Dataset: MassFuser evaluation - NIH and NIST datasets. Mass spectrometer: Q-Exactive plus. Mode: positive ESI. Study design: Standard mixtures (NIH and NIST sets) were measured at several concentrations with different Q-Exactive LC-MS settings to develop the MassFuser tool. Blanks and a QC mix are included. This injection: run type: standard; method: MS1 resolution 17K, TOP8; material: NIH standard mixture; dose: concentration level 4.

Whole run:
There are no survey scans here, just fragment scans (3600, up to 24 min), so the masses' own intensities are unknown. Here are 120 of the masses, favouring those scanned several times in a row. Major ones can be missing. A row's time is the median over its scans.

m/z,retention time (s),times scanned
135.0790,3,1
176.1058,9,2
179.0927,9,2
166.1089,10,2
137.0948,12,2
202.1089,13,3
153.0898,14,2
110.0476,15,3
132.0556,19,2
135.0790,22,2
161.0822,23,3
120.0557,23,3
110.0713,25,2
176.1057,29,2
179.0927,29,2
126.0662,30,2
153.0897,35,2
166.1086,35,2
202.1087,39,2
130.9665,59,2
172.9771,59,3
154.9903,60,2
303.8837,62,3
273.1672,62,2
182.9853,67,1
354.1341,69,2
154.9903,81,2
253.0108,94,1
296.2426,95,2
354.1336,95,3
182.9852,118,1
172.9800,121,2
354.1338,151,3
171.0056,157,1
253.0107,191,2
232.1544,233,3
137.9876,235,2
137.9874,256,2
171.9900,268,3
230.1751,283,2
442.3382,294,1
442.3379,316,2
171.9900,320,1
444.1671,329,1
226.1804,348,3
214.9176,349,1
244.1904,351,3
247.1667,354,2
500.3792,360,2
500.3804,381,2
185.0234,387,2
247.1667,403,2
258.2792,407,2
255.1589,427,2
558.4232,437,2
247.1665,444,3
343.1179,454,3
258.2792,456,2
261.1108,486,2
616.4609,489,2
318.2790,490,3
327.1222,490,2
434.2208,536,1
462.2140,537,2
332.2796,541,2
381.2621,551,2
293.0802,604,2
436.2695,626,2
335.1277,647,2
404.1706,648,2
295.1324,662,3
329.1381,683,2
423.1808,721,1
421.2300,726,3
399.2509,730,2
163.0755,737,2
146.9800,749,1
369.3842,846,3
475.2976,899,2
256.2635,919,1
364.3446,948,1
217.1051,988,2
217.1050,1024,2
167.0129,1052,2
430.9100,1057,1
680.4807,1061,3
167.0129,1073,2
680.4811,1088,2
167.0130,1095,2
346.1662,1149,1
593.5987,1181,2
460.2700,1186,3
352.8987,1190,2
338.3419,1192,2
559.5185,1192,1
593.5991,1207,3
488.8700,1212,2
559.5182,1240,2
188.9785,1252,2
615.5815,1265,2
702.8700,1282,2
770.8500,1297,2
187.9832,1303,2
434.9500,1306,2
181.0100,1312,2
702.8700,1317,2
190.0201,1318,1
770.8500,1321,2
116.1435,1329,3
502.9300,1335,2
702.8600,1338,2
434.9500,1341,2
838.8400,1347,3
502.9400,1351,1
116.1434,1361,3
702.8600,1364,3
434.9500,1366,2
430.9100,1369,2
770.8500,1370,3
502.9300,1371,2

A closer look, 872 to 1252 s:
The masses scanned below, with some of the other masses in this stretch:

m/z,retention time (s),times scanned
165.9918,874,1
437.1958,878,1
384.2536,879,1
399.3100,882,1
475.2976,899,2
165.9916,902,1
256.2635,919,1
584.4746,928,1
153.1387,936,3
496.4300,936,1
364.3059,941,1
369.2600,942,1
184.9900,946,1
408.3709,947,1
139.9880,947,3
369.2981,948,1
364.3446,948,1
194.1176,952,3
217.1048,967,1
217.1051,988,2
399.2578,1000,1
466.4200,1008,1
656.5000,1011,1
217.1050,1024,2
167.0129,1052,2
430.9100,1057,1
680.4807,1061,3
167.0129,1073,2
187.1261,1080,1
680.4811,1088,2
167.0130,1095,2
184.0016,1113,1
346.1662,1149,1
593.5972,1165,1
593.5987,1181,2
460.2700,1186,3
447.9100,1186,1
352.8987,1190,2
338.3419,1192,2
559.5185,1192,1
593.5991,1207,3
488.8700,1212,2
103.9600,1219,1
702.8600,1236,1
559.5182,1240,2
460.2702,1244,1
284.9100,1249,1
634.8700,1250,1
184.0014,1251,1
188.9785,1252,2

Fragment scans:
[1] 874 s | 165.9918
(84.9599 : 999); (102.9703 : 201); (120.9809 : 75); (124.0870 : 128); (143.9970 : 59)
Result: Likely inorganic or metal-containing ion.

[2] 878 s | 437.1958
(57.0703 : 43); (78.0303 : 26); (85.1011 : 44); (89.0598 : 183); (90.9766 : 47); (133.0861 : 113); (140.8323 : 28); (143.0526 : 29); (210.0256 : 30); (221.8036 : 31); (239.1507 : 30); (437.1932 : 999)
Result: Unassigned.

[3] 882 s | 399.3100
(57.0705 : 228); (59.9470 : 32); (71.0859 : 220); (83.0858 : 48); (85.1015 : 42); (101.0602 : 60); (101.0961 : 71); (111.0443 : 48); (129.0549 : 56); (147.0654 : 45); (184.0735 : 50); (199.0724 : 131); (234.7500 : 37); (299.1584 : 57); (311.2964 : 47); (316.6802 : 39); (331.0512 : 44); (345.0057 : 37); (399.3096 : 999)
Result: Unknown.

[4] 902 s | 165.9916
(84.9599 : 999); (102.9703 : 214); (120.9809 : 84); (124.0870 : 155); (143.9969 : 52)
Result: Likely inorganic or metal-containing ion.

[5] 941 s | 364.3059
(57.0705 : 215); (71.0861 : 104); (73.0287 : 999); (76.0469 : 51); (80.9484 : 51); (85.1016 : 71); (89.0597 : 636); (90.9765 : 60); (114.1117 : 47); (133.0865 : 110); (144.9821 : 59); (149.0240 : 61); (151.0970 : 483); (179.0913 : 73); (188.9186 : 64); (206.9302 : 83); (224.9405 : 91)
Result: Likely 2-[2-(2-dodecoxyethoxy)ethoxy]ethyl formate, CCCCCCCCCCCCOCCOCCOCCOC=O or a close isomer (C19H38O5, [M+NH4]+). Class: Carboxylic acids and derivatives.
Fragment ions:
179.0913 C7H15O5+
151.0970 C6H15O4+
85.1016 C6H13+
73.0287 C3H5O2+
71.0861 C5H11+
57.0705 C4H9+

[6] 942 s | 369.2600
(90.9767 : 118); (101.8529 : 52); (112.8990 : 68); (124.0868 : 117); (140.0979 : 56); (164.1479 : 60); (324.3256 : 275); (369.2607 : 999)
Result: Comes out with scan 5, and the two masses fit one molecule, C19H38O5, as [M+NH4]+ there and [M+Na]+ here. So this ion is probably C19H38NaO5+.

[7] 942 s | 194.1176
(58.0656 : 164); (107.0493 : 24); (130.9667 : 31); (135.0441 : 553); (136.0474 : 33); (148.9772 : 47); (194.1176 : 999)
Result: Tentatively (4-carboxyphenyl)methyl-trimethylazanium, C[N+](C)(C)Cc1ccc(C(=O)O)cc1 (C11H16NO2, [M]+).
Possible structures for C11H16NO2 [M]+ (probability):
(4-carboxyphenyl)methyl-trimethylazanium, C[N+](C)(C)Cc1ccc(C(=O)O)cc1 0.57
(3-carboxyphenyl)methyl-trimethylazanium, C[N+](C)(C)Cc1cccc(C(=O)O)c1 0.06
not listed 0.37
Fragment ions:
194.1176 C11H16NO2+ (precursor)
135.0441 C8H7O2+ (C3H9N lost)
107.0493 C7H7O+ (C4H9NO lost)
58.0656 C3H8N+

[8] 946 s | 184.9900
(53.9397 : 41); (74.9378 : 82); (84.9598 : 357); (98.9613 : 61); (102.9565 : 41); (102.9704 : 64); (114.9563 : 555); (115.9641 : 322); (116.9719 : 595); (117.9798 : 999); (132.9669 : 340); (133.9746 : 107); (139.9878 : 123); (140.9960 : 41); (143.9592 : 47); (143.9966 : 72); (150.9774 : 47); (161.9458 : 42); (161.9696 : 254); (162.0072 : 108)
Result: Likely inorganic or metal-containing ion.

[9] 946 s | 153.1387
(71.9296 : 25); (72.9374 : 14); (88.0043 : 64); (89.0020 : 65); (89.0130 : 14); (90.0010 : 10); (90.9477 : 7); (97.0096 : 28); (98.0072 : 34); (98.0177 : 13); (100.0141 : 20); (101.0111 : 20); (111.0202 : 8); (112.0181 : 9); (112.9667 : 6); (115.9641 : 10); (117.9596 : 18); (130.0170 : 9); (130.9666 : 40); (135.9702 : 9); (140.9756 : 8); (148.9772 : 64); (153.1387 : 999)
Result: Ion formula probably C9H17N2+. This ion alone may not settle the call.

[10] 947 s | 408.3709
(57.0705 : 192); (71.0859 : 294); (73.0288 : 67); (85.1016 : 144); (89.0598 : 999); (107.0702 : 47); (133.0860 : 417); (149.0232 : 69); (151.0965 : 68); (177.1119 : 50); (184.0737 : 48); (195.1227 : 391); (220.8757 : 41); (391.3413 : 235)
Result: [M+NH4]+ of C22H46O5; a weak lead is 2-[2-[2-(2-tetradecoxyethoxy)ethoxy]ethoxy]ethanol, CCCCCCCCCCCCCCOCCOCCOCCOCCO or something close to it. Class: Organooxygen compounds.
Fragment ions:
391.3413 C22H47O5+ (NH3 lost)
195.1227 C8H19O5+
151.0965 C6H15O4+
107.0702 C4H11O3+
85.1016 C6H13+
73.0288 C3H5O2+
71.0859 C5H11+
57.0705 C4H9+

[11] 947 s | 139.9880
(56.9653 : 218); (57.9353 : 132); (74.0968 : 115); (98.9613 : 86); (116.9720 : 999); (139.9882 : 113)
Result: Likely inorganic or metal-containing ion.

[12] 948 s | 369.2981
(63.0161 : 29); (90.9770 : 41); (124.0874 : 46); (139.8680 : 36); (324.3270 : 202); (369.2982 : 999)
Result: Ion formula C20H42NaO4+; adduct and structure open. This ion alone may not settle the call.

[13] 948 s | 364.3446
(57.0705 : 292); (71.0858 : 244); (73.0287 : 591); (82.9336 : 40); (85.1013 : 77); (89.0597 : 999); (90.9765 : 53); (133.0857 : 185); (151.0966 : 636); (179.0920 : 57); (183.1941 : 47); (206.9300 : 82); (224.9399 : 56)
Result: Likely 2-[2-(2-tetradecoxyethoxy)ethoxy]ethanol, CCCCCCCCCCCCCCOCCOCCOCCO or a close isomer (C20H42O4, [M+NH4]+). Class: Organooxygen compounds.
Fragment ions:
151.0966 C6H15O4+
85.1013 C6H13+
73.0287 C3H5O2+
71.0858 C5H11+
57.0705 C4H9+

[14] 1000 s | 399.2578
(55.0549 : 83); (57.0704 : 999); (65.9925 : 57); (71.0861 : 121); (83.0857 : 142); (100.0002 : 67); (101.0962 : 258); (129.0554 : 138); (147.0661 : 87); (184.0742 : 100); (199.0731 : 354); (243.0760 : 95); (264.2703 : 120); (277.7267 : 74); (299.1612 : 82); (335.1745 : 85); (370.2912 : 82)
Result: Unassigned.

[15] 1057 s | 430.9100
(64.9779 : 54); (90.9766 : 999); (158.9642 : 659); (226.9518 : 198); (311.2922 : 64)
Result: Likely salt cluster ion.

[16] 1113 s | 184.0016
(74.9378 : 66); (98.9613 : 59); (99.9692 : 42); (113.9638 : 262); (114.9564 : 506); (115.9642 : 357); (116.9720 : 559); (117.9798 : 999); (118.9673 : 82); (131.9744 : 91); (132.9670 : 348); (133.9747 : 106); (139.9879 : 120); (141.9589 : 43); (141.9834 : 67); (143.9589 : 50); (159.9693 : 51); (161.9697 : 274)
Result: Likely inorganic or metal-containing ion.

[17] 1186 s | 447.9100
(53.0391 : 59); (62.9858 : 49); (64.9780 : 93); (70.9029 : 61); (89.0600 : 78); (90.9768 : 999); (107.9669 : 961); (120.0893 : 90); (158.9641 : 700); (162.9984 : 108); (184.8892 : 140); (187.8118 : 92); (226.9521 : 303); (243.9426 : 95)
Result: Likely inorganic or metal-containing ion.

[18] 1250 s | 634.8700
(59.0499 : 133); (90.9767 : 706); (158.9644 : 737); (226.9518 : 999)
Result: Likely inorganic or metal-containing ion.

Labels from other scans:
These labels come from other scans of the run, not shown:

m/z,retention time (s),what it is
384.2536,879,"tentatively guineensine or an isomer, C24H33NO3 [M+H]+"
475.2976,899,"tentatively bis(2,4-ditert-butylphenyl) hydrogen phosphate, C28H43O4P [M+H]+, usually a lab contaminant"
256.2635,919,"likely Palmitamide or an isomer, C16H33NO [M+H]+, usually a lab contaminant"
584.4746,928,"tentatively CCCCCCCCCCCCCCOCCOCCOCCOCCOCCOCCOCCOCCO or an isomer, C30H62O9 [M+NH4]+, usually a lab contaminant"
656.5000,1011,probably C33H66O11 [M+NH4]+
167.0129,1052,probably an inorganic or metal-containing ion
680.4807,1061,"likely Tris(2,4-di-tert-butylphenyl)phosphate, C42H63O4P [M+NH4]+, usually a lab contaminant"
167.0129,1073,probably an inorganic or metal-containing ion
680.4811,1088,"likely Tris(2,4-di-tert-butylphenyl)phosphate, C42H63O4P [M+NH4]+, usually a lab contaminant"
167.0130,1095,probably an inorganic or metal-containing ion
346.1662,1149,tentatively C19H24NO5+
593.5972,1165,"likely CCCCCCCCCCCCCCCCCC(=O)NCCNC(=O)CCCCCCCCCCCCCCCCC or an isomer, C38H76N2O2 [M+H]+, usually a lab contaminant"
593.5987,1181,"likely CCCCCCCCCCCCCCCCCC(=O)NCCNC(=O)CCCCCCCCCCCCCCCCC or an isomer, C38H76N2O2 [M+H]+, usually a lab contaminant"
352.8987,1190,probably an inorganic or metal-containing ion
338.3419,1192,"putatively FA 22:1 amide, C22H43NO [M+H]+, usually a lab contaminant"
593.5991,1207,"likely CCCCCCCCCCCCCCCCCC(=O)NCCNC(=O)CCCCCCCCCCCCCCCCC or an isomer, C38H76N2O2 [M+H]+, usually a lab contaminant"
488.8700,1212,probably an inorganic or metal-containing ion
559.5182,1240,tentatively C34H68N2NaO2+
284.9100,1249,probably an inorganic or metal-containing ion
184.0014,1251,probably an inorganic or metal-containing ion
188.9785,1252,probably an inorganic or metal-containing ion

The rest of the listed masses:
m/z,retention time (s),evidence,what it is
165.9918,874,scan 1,probably an inorganic or metal-containing ion
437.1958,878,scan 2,unlabelled
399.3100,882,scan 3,unlabelled
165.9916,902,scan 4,probably an inorganic or metal-containing ion
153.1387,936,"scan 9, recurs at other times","tentatively C9H17N2+ (perhaps background, or a peak's tail)"
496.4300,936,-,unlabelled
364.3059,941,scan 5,"likely 2-[2-(2-dodecoxyethoxy)ethoxy]ethyl formate or an isomer, C19H38O5 [M+NH4]+, usually a lab contaminant"
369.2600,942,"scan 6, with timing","probably [M+Na]+ of the molecule that gives 364.3059 (likely 2-[2-(2-dodecoxyethoxy)ethoxy]ethyl formate or an isomer), usually a lab contaminant"
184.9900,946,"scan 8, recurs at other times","probably an inorganic or metal-containing ion (perhaps background, or a peak's tail)"
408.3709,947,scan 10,"tentatively 2-[2-[2-(2-tetradecoxyethoxy)ethoxy]ethoxy]ethanol or an isomer, C22H46O5 [M+NH4]+, usually a lab contaminant"
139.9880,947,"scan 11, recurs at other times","probably an inorganic or metal-containing ion (perhaps background, or a peak's tail)"
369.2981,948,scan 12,probably C20H42NaO4+
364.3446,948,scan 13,"likely 2-[2-(2-tetradecoxyethoxy)ethoxy]ethanol or an isomer, C20H42O4 [M+NH4]+, usually a lab contaminant"
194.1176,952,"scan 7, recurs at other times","tentatively (4-carboxyphenyl)methyl-trimethylazanium, C11H16NO2 [M]+, usually a lab contaminant (perhaps background, or a peak's tail)"
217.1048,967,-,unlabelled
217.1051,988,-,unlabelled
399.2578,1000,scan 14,unlabelled
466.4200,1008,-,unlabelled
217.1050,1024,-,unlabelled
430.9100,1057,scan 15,probably a salt cluster ion
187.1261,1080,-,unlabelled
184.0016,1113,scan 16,probably an inorganic or metal-containing ion
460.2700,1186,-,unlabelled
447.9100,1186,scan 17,probably an inorganic or metal-containing ion
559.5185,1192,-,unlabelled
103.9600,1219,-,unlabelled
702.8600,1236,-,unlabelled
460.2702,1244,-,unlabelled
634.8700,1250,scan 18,probably an inorganic or metal-containing ion

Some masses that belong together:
- At 941 s, 2 masses probably come from one molecule, likely 2-[2-(2-dodecoxyethoxy)ethoxy]ethyl formate or an isomer (C19H38O5), usually a lab contaminant: 364.3059 [M+NH4]+ and 369.2600 [M+Na]+.